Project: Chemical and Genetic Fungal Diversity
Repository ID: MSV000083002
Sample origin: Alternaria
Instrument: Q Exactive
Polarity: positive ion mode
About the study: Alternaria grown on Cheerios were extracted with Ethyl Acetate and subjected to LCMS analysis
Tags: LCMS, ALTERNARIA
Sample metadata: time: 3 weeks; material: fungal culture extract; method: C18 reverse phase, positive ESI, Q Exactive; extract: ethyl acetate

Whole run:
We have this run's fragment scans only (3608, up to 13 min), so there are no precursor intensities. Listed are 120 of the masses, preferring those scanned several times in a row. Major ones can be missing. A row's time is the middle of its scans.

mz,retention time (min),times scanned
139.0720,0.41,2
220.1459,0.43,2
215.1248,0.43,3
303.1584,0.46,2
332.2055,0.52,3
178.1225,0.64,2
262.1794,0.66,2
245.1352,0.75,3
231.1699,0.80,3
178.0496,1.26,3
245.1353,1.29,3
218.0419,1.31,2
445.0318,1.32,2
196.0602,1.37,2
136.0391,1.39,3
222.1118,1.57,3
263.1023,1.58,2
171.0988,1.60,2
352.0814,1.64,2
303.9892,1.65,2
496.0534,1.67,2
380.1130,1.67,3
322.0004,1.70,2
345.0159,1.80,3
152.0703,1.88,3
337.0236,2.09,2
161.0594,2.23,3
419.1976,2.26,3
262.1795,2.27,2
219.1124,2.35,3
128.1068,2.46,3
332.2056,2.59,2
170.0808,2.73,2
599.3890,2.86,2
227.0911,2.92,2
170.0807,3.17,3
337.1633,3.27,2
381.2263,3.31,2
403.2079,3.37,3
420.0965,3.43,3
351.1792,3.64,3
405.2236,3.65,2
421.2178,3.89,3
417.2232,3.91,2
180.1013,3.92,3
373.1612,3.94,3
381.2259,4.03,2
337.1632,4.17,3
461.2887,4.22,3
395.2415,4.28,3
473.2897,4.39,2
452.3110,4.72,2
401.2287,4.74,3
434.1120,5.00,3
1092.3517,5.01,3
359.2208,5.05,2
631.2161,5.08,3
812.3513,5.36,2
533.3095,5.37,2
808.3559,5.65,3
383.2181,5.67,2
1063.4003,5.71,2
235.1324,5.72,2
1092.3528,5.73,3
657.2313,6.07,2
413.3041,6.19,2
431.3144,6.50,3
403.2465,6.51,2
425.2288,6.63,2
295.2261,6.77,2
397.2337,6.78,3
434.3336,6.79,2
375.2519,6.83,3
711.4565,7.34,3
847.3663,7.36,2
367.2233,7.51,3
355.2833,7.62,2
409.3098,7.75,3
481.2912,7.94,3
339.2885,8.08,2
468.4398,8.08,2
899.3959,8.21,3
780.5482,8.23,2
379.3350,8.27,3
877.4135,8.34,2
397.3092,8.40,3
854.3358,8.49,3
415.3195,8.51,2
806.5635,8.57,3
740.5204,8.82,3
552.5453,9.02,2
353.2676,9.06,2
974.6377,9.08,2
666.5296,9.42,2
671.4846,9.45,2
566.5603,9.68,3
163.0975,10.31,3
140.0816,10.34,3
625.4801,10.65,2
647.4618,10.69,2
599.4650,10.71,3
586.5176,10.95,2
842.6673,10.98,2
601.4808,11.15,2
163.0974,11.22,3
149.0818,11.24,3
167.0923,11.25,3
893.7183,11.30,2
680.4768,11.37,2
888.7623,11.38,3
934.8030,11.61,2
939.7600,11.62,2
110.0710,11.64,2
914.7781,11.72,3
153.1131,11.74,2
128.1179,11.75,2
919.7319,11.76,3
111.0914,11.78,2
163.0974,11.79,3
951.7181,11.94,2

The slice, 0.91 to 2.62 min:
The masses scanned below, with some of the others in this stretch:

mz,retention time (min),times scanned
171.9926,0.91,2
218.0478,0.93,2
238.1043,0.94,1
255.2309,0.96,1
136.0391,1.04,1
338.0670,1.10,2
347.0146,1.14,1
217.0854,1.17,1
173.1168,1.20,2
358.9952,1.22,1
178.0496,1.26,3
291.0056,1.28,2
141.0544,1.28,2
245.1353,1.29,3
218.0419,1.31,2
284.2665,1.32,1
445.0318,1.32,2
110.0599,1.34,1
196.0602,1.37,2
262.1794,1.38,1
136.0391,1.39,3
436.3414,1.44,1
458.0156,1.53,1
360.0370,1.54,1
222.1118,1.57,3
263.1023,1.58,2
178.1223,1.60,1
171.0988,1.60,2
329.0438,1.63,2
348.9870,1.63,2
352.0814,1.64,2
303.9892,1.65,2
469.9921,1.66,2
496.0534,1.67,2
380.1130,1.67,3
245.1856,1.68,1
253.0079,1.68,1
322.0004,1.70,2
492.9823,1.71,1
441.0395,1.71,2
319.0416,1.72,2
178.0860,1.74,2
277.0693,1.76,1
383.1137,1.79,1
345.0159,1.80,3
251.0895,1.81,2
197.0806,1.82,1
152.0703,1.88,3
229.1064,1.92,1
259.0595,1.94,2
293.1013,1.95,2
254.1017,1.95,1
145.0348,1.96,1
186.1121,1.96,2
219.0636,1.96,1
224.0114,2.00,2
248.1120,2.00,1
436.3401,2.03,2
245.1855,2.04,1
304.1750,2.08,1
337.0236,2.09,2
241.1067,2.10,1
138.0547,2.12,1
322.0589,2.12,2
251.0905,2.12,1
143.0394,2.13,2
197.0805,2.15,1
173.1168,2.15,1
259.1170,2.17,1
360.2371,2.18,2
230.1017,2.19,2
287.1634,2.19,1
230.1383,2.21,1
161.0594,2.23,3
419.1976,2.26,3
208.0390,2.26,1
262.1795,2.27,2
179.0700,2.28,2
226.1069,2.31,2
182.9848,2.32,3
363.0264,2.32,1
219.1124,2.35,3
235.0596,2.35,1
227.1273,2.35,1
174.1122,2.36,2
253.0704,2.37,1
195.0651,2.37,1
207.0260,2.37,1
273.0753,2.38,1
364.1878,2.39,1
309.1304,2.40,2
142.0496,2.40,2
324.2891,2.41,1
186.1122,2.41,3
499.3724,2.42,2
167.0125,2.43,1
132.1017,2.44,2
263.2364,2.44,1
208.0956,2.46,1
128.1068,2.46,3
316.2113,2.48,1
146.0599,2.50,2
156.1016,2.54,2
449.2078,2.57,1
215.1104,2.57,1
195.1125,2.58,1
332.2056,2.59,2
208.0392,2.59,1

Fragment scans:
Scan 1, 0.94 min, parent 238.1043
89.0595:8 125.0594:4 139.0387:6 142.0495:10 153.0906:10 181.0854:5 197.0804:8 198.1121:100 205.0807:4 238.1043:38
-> Ion formula C10H17NNaO4+; adduct and structure open. Another ion of the same compound would help confirm this.
Peak assignments: 89.0595 = C4H9O2+ | 125.0594 = C7H9O2+ | 139.0387 = C7H7O3+ | 142.0495 = C6H8NO3+ | 153.0906 = C9H13O2+ | 181.0854 = C10H13O3+ | 197.0804 = C10H13O4+ | 198.1121 = C10H16NO3+ | 238.1043 = C10H17NNaO4+ (precursor)

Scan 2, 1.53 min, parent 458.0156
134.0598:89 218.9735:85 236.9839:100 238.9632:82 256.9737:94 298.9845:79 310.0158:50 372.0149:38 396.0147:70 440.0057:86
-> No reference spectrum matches. Formula: undetermined. Mass differences fit H2O to 440.0057, C3H2O3 to 372.0149.

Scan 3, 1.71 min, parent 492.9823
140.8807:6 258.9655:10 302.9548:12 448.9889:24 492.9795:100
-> Reads as inorganic or metal-containing ion.

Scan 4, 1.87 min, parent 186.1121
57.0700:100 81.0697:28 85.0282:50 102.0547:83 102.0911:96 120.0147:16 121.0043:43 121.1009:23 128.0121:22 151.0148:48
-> Ion formula C9H16NO3+; adduct and structure open.
Peak assignments: 57.0700 = C4H9+ | 81.0697 = C6H9+ | 85.0282 = C4H5O2+ | 102.0547 = C4H8NO2+ | 102.0911 = C5H12NO+

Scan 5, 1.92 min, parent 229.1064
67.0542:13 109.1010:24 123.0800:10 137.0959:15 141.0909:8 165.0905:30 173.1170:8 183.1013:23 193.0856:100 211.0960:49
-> Likely formula C11H16O5 ([M+H]+, ion C11H17O5+).
Peak assignments: 67.0542 = C5H7+ | 109.1010 = C8H13+ | 123.0800 = C8H11O+ | 137.0959 = C9H13O+ | 141.0909 = C8H13O2+ | 165.0905 = C10H13O2+ | 173.1170 = C9H17O3+ | 183.1013 = C10H15O3+ | 193.0856 = C11H13O3+ | 211.0960 = C11H15O4+

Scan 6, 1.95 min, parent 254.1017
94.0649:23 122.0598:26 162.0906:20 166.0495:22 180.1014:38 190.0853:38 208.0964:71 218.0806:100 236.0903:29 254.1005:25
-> Ion formula C12H16NO5+; adduct and structure open.
Peak assignments: 94.0649 = C6H8N+ | 122.0598 = C7H8NO+ | 162.0906 = C10H12NO+ | 166.0495 = C8H8NO3+ | 180.1014 = C10H14NO2+ | 190.0853 = C11H12NO2+ | 208.0964 = C11H14NO3+ | 218.0806 = C12H12NO3+ | 236.0903 = C12H14NO4+ | 254.1005 = C12H16NO5+ (precursor)

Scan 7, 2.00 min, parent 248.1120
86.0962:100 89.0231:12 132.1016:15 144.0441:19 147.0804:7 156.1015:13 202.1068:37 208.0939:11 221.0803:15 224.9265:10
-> Likely formula C10H17NO6 ([M+H]+, ion C10H18NO6+). Likely class: Carboxylic acids and derivatives.
Peak assignments: 86.0962 = C5H12N+ | 89.0231 = C3H5O3+ | 132.1016 = C6H14NO2+ | 144.0441 = C9H6NO+ | 156.1015 = C8H14NO2+ | 202.1068 = C9H16NO4+

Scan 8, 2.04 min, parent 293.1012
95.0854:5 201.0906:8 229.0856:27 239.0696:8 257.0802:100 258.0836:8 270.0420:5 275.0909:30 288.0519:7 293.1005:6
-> Level 3: C15H16O6 | [M+H]+ | Altenuene or isomer | COc1cc(O)c2c(c1)C1=CC(O)C(O)CC1(C)OC2=O.
Peak assignments: 201.0906 = C13H13O2+ | 229.0856 = C14H13O3+ | 239.0696 = C15H11O3+ | 257.0802 = C15H13O4+ | 275.0909 = C15H15O5+ | 293.1005 = C15H17O6+ (precursor)

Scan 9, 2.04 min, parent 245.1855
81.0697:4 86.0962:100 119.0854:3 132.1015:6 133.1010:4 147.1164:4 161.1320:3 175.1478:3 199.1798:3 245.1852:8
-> Likely formula C12H24N2O3 ([M+H]+, ion C12H25N2O3+).
Chance of each structure for C12H24N2O3 [M+H]+: 0.06 Isoleucylisoleucine, CCC(C)C(N)C(=O)NC(C(=O)O)C(C)CC | 0.05 Leucylleucine, CC(C)CC(N)C(=O)NC(CC(C)C)C(=O)O | 0.05 H-Leu-Ile-OH, CCC(C)C(NC(=O)C(N)CC(C)C)C(=O)O | 0.04 H-Ile-Leu-OH, CCC(C)C(N)C(=O)NC(CC(C)C)C(=O)O | 0.80 not listed
Peak assignments: 86.0962 = C5H12N+ | 132.1015 = C6H14NO2+ | 133.1010 = C10H13+ | 245.1852 = C12H25N2O3+ (precursor)

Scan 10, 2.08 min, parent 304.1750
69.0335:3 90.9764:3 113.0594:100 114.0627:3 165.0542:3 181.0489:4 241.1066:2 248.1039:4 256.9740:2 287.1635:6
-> Likely formula C14H22O6 ([M+NH4]+, ion C14H26NO6+).
Chance of each structure for C14H22O6 [M+NH4]+: 0.62 C=C(C)C(=O)OCCOCCOCCOC(=O)C(=C)C | 0.38 not listed
Peak assignments: 113.0594 = C6H9O2+

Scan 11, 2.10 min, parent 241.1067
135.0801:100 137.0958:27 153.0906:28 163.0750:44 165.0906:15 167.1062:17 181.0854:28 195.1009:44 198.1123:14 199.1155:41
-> Likely formula C12H16O5 ([M+H]+, ion C12H17O5+).
Peak assignments: 135.0801 = C9H11O+ | 137.0958 = C9H13O+ | 153.0906 = C9H13O2+ | 163.0750 = C10H11O2+ | 165.0906 = C10H13O2+ | 167.1062 = C10H15O2+ | 181.0854 = C10H13O3+ | 195.1009 = C11H15O3+

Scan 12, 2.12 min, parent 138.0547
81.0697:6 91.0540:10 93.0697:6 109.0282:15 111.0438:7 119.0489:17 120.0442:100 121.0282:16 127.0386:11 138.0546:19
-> Ion formula C7H8NO2+; adduct and structure open.
Peak assignments: 109.0282 = C6H5O2+ | 111.0438 = C6H7O2+ | 120.0442 = C7H6NO+ | 121.0282 = C7H5O2+ | 138.0546 = C7H8NO2+ (precursor)

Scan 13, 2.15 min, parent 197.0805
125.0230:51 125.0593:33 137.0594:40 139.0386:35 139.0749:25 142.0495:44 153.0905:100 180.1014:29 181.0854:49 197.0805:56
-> Ion formula C10H13O4+; adduct and structure open.
Peak assignments: 125.0230 = C6H5O3+ | 125.0593 = C7H9O2+ | 137.0594 = C8H9O2+ | 139.0386 = C7H7O3+ | 139.0749 = C8H11O2+ | 153.0905 = C9H13O2+ | 197.0805 = C10H13O4+ (precursor)

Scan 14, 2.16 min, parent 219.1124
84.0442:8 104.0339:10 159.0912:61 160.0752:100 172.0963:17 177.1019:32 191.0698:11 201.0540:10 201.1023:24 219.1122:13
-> Likely formula C12H14N2O2 ([M+H]+, ion C12H15N2O2+). Likely class: Indoles and derivatives.
Peak assignments: 84.0442 = C4H6NO+ | 159.0912 = C10H11N2+ | 160.0752 = C10H10NO+ | 177.1019 = C10H13N2O+ | 201.1023 = C12H13N2O+ | 219.1122 = C12H15N2O2+ (precursor)

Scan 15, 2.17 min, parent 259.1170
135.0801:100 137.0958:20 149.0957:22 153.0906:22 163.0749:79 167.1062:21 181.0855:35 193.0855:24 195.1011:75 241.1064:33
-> Likely formula C12H18O6 ([M+H]+, ion C12H19O6+).
Peak assignments: 135.0801 = C9H11O+ | 137.0958 = C9H13O+ | 149.0957 = C10H13O+ | 153.0906 = C9H13O2+ | 163.0749 = C10H11O2+ | 167.1062 = C10H15O2+ | 181.0855 = C10H13O3+ | 193.0855 = C11H13O3+ | 195.1011 = C11H15O3+ | 241.1064 = C12H17O5+

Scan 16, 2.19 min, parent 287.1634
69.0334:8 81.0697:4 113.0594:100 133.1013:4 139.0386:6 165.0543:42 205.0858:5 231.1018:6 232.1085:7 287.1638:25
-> Ion formula C18H23O3+; adduct and structure open.
Chance of each structure: 0.07 COc1cc(C2C(C)C=CC3CC=CCC32)oc(=O)c1C as [M+H]+ (in silico) | 0.05 prosolanapyrone II, CC=CC=CCCCCC=Cc1cc(OC)c(CO)c(=O)o1 as [M+H-H2O]+ | 0.88 not listed
Peak assignments: 69.0334 = C4H5O+ | 81.0697 = C6H9+ | 113.0594 = C6H9O2+ | 133.1013 = C10H13+ | 139.0386 = C7H7O3+ | 165.0543 = C9H9O3+ | 205.0858 = C12H13O3+ | 231.1018 = C14H15O3+ | 287.1638 = C18H23O3+ (precursor)

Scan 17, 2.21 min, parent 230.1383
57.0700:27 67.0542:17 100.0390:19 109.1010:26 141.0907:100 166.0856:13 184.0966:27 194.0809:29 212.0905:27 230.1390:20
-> Likely formula C11H19NO4 ([M+H]+, ion C11H20NO4+).
Peak assignments: 57.0700 = C4H9+ | 67.0542 = C5H7+ | 100.0390 = C4H6NO2+ | 109.1010 = C8H13+ | 141.0907 = C8H13O2+ | 166.0856 = C9H12NO2+ | 184.0966 = C9H14NO3+ | 230.1390 = C11H20NO4+ (precursor)

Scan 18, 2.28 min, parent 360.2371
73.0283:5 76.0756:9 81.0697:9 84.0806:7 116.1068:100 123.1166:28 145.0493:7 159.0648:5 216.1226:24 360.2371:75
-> Likely formula C18H33NO6 ([M+H]+, ion C18H34NO6+).
Peak assignments: 73.0283 = C3H5O2+ | 76.0756 = C3H10NO+ | 81.0697 = C6H9+ | 84.0806 = C5H10N+ | 116.1068 = C6H14NO+ | 123.1166 = C9H15+ | 145.0493 = C6H9O4+ | 159.0648 = C7H11O4+ | 216.1226 = C10H18NO4+ | 360.2371 = C18H34NO6+ (precursor)

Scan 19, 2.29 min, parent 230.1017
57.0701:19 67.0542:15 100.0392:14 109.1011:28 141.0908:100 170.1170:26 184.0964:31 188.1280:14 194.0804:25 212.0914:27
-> Likely formula C10H15NO5 ([M+H]+, ion C10H16NO5+).
Peak assignments: 57.0701 = C4H9+ | 67.0542 = C5H7+ | 100.0392 = C4H6NO2+ | 109.1011 = C8H13+ | 141.0908 = C8H13O2+ | 184.0964 = C9H14NO3+ | 194.0804 = C10H12NO3+ | 212.0914 = C10H14NO4+

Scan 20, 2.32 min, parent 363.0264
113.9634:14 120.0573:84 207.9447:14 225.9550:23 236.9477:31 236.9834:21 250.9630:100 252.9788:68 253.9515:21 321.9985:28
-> Probably not a sample metabolite as such: iron adduct ion, FeC14H15N2O6+.

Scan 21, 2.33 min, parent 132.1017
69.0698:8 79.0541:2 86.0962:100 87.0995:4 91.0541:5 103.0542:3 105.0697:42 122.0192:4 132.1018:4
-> Likely formula C6H13NO2 ([M+H]+, ion C6H14NO2+).
Chance of each structure for C6H13NO2 [M+H]+: 0.15 Leucine, CC(C)CC(N)C(=O)O | 0.04 Isoleucine, CCC(C)C(N)C(=O)O | 0.04 Norleucine, CCCCC(N)C(=O)O | 0.77 not listed
Peak assignments: 69.0698 = C5H9+ | 86.0962 = C5H12N+ | 132.1018 = C6H14NO2+ (precursor)

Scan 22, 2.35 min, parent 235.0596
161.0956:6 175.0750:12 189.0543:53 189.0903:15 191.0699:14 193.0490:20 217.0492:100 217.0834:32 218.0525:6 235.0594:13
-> Likely formula C12H10O5 ([M+H]+, ion C12H11O5+).
Chance of each structure for C12H10O5 [M+H]+: 0.12 Cc1cc(=O)c2c(CC(=O)O)cc(O)cc2o1 | 0.08 Anhydrobrazilic Acid, COc1ccc2c(=O)c(CC(=O)O)coc2c1 | 0.04 6-acetyl-5,7-dihydroxy-2-methylchromen-4-one, CC(=O)c1c(O)cc2oc(C)cc(=O)c2c1O | 0.76 not listed
Peak assignments: 189.0543 = C11H9O3+ | 191.0699 = C11H11O3+ | 193.0490 = C10H9O4+ | 217.0492 = C12H9O4+ | 235.0594 = C12H11O5+ (precursor)

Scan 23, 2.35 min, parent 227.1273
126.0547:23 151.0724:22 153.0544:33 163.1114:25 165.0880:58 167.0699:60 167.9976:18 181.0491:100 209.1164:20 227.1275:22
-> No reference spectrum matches. Formula: undetermined. Mass differences fit H2O to 209.1164, CH2O2 + H2O to 163.1114. By mass alone: 163.1114 C11H15O+, 153.0544 C8H9O3+.

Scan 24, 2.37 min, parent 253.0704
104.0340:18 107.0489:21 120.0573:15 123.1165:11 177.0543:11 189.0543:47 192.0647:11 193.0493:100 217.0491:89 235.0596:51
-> Likely formula C12H12O6 ([M+H]+, ion C12H13O6+).
Chance of each structure for C12H12O6 [M+H]+: 0.12 CC1(O)CC(=O)c2c(CC(=O)O)cc(O)cc2O1 (in silico) | 0.88 not listed
Peak assignments: 107.0489 = C7H7O+ | 120.0573 = C8H8O+• | 177.0543 = C10H9O3+ | 189.0543 = C11H9O3+ | 193.0493 = C10H9O4+ | 217.0491 = C12H9O4+ | 235.0596 = C12H11O5+

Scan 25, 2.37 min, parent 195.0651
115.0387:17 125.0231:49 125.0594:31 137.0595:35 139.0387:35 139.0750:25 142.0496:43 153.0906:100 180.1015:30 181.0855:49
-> Likely formula C10H10O4 ([M+H]+, ion C10H11O4+).
Peak assignments: 115.0387 = C5H7O3+ | 125.0231 = C6H5O3+ | 125.0594 = C7H9O2+ | 137.0595 = C8H9O2+ | 139.0387 = C7H7O3+ | 139.0750 = C8H11O2+

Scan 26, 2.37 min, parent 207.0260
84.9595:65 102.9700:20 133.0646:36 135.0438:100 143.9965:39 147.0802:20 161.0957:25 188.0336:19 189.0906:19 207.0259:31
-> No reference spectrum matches. Formula: undetermined.

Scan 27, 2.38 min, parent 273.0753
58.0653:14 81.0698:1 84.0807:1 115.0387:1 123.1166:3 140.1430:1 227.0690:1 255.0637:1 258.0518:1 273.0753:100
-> Tentative composition C15H13O5+.

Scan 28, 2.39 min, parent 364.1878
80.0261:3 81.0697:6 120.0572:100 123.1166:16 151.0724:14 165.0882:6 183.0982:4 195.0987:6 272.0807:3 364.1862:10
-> Likely formula C17H30ClNO5 ([M+H]+, ion C17H31ClNO5+).
Chance of each structure for C17H30ClNO5 [M+H]+: 0.18 CC1(C)CC(OC(=O)CCC(=O)OCCO)CC(C)(C)N1CCCl (in silico) | 0.82 not listed
Peak assignments: 81.0697 = C6H9+ | 120.0572 = C5H11ClN+ | 123.1166 = C9H15+ | 364.1862 = C17H31ClNO5+ (precursor)

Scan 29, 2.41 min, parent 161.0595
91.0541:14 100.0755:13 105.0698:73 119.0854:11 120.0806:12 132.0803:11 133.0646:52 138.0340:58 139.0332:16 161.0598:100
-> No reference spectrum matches. Formula: undetermined. Mass differences fit CO to 133.0646. By mass alone: 105.0698 C8H9+, 100.0755 C5H10NO+, 91.0541 C7H7+.

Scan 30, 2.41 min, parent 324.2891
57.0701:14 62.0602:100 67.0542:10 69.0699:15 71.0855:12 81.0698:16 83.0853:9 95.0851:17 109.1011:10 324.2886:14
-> Tentatively the lipid NAE 18:2 (C20H37NO2, [M+H]+).
Peak assignments: 57.0701 = C4H9+ | 62.0602 = C2H8NO+ | 67.0542 = C5H7+ | 69.0699 = C5H9+ | 71.0855 = C5H11+ | 81.0698 = C6H9+ | 83.0853 = C6H11+ | 95.0851 = C7H11+ | 109.1011 = C8H13+ | 324.2886 = C20H38NO2+ (precursor)

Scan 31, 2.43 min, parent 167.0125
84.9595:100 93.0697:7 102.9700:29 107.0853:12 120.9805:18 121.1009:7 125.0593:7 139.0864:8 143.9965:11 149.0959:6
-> Reads as inorganic or metal-containing ion.

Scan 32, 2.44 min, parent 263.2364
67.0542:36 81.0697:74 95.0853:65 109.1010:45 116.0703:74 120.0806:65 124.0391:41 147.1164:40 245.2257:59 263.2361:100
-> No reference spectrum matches. Formula: undetermined. Mass differences fit H2O to 245.2257. By mass alone: 147.1164 C11H15+, 109.1010 C8H13+, 95.0853 C7H11+, 81.0697 C6H9+, 67.0542 C5H7+.

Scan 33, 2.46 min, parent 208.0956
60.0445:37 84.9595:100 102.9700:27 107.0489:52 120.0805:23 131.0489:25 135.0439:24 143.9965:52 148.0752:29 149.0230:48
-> Tentative composition C11H14NO3+.
Peak assignments: 60.0445 = C2H6NO+ | 107.0489 = C7H7O+ | 120.0805 = C8H10N+ | 131.0489 = C9H7O+ | 135.0439 = C8H7O2+ | 148.0752 = C9H10NO+ | 149.0230 = C8H5O3+

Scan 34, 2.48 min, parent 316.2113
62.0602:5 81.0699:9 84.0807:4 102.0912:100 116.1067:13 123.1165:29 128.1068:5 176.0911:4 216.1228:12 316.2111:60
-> Tentatively COC(=O)CCC(=O)OCCN1C(C)(C)CC(O)CC1(C)C or a related isomer (C16H29NO5, [M+H]+). Likely class: Fatty Acyls.
Chance of each structure for C16H29NO5 [M+H]+: 0.21 COC(=O)CCC(=O)OCCN1C(C)(C)CC(O)CC1(C)C | 0.06 C=C(CC(=O)OC)OOCCN1C(C)(C)CC(O)CC1(C)C | 0.05 COC(=O)CCC(=O)OCCN1C(C)(C)CCC(O)C1(C)C | 0.03 COC(=O)CCC(=O)OC1CC(C)(C)N(CCO)C(C)(C)C1 (in silico) | 0.65 not listed
Peak assignments: 62.0602 = C2H8NO+ | 81.0699 = C6H9+ | 84.0807 = C5H10N+ | 102.0912 = C5H12NO+ | 116.1067 = C6H14NO+ | 123.1165 = C9H15+ | 128.1068 = C7H14NO+ | 176.0911 = C7H14NO4+ | 216.1228 = C10H18NO4+ | 316.2111 = C16H30NO5+ (precursor)

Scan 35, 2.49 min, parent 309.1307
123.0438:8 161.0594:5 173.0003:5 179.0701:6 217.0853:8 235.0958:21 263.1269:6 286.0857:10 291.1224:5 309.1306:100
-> Likely formula C14H22O6 ([M+Na]+, ion C14H22NaO6+). This scan alone may not settle the call.
Peak assignments: 123.0438 = C7H7O2+ | 161.0594 = C10H9O2+ | 179.0701 = C10H11O3+ | 217.0853 = C13H13O3+ | 235.0958 = C13H15O4+ | 309.1306 = C14H22NaO6+ (precursor)

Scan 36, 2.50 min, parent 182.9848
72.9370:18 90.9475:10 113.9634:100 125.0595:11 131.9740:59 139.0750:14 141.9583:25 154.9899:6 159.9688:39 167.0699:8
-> Reads as inorganic or metal-containing ion.

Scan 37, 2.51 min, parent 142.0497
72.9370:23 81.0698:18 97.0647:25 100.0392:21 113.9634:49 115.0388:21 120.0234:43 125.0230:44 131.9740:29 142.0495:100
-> Ion formula C6H8NO3+; adduct and structure open. This scan alone may not settle the call.

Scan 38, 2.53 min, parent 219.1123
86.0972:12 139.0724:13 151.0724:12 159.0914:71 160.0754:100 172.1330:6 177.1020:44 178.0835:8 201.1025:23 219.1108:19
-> Likely formula C12H14N2O2 ([M+H]+, ion C12H15N2O2+).
Peak assignments: 159.0914 = C10H11N2+ | 160.0754 = C10H10NO+ | 177.1020 = C10H13N2O+ | 201.1025 = C12H13N2O+ | 219.1108 = C12H15N2O2+ (precursor)

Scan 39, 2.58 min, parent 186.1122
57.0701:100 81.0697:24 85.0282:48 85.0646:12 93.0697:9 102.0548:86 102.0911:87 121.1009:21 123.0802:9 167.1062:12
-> Likely formula C9H15NO3 ([M+H]+, ion C9H16NO3+).
Chance of each structure for C9H15NO3 [M+H]+: 0.07 CC(=O)CC(=O)NC(=O)CC(C)C (in silico) | 0.06 2-methyl-N-(3-oxobutanoyl)butanamide, CCC(C)C(=O)NC(=O)CC(C)=O | 0.04 N-(3-oxobutanoyl)pentanamide, CCCCC(=O)NC(=O)CC(C)=O | 0.83 not listed
Peak assignments: 57.0701 = C4H9+ | 81.0697 = C6H9+ | 85.0282 = C4H5O2+ | 85.0646 = C5H9O+ | 93.0697 = C7H9+ | 102.0548 = C4H8NO2+ | 102.0911 = C5H12NO+ | 123.0802 = C8H11O+

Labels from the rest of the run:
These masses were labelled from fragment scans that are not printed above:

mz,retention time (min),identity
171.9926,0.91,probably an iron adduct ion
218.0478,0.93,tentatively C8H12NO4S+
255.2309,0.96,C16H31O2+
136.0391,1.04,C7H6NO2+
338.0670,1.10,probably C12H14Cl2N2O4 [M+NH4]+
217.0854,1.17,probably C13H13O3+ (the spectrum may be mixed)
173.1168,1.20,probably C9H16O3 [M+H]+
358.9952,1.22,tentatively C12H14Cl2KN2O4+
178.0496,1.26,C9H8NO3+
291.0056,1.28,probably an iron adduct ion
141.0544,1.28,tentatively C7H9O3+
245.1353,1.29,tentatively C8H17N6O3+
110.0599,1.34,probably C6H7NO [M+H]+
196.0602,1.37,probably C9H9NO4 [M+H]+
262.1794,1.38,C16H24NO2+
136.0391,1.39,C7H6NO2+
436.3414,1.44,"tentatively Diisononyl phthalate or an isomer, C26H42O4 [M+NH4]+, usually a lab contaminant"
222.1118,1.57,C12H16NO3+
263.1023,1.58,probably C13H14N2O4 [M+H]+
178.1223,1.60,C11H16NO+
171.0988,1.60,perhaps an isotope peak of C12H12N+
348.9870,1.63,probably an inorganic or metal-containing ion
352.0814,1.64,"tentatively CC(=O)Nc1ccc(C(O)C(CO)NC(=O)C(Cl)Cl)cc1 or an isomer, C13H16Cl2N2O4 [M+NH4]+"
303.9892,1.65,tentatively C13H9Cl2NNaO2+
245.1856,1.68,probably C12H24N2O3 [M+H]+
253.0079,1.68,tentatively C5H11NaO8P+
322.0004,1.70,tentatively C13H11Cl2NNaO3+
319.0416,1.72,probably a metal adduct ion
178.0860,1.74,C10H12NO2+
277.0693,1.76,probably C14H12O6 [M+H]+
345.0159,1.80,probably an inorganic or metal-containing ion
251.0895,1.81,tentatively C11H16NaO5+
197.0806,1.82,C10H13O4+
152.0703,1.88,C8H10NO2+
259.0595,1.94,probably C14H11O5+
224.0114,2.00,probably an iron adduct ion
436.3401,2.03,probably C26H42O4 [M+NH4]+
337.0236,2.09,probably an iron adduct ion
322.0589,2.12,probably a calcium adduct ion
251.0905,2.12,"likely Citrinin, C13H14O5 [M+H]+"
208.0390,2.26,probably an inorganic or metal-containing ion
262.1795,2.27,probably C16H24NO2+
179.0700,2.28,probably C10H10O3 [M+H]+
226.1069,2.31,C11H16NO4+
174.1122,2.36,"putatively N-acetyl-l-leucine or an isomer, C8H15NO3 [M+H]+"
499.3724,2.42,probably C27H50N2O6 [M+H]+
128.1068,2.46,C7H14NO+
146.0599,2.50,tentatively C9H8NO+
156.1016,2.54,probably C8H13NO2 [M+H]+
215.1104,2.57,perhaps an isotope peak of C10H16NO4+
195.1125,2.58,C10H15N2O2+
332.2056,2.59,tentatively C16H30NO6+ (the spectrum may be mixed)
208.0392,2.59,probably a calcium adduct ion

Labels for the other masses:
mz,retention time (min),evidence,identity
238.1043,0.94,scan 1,probably C10H17NNaO4+
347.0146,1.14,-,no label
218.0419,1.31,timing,probably [M+Na]+ of the molecule that gives 196.0602 (C9H9NO4)
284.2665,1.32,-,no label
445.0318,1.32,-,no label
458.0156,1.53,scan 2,no label
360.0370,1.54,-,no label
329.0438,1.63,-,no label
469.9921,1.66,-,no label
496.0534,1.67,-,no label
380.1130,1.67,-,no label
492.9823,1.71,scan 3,probably an inorganic or metal-containing ion
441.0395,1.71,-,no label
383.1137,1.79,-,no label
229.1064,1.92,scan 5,probably C11H16O5 [M+H]+
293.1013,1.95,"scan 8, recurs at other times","tentatively Altenuene or an isomer, C15H16O6 [M+H]+ (perhaps background, or a peak's tail)"
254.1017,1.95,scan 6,C12H16NO5+
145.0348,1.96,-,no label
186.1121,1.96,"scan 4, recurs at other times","C9H16NO3+ (perhaps background, or a peak's tail)"
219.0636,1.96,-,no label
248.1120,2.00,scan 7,probably C10H17NO6 [M+H]+
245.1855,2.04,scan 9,probably C12H24N2O3 [M+H]+
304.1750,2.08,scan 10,probably C14H22O6 [M+NH4]+
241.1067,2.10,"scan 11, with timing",probably [M+H-H2O]+ of the molecule that gives 259.1170 (C12H18O6)
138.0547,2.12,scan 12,C7H8NO2+
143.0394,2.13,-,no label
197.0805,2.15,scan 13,C10H13O4+
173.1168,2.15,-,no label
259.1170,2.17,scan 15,probably C12H18O6 [M+H]+
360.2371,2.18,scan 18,probably C18H33NO6 [M+H]+
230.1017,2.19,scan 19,probably C10H15NO5 [M+H]+
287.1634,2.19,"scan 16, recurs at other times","C18H23O3+ (perhaps background, or a peak's tail)"
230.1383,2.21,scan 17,probably C11H19NO4 [M+H]+
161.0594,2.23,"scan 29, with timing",probably [M+H-H2O]+ of the molecule that gives 179.0700 (C10H10O3)
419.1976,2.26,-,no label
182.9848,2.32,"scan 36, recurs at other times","probably an inorganic or metal-containing ion (perhaps background, or a peak's tail)"
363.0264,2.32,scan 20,probably an iron adduct ion
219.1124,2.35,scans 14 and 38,probably C12H14N2O2 [M+H]+
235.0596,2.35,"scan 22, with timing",probably [M+H-H2O]+ of the molecule that gives 253.0704 (C12H12O6)
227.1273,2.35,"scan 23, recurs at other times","no label (perhaps background, or a peak's tail)"
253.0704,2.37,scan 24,probably C12H12O6 [M+H]+
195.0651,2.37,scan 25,probably C10H10O4 [M+H]+
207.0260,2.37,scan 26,no label
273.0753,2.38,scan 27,tentatively C15H13O5+
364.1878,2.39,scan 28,probably C17H30ClNO5 [M+H]+
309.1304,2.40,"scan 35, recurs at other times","probably C14H22O6 [M+Na]+ (perhaps background, or a peak's tail)"
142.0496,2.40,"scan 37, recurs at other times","probably C6H8NO3+ (perhaps background, or a peak's tail)"
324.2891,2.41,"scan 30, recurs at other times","tentatively NAE 18:2, C20H37NO2 [M+H]+ (perhaps background, or a peak's tail)"
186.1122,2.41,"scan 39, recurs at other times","probably C9H15NO3 [M+H]+ (perhaps background, or a peak's tail)"
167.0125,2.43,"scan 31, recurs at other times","probably an inorganic or metal-containing ion (perhaps background, or a peak's tail)"
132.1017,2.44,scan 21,probably C6H13NO2 [M+H]+
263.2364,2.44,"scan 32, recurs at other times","no label (perhaps background, or a peak's tail)"
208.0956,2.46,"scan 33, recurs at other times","tentatively C11H14NO3+ (perhaps background, or a peak's tail)"
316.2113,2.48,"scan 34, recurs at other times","tentatively COC(=O)CCC(=O)OCCN1C(C)(C)CC(O)CC1(C)C or an isomer, C16H29NO5 [M+H]+, usually a lab contaminant (perhaps background, or a peak's tail)"
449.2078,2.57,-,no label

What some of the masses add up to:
- At 1.37 min, 2 masses probably come from one molecule, C9H9NO4: 196.0602 [M+H]+ and 218.0419 [M+Na]+.
- At 2.17 min, 2 masses probably come from one molecule, C12H18O6: 259.1170 [M+H]+ and 241.1067 [M+H-H2O]+.
- At 2.28 min, 2 masses probably come from one molecule, C10H10O3: 179.0700 [M+H]+ and 161.0594 [M+H-H2O]+.
- At 2.37 min, 2 masses probably come from one molecule, C12H12O6: 253.0704 [M+H]+ and 235.0596 [M+H-H2O]+.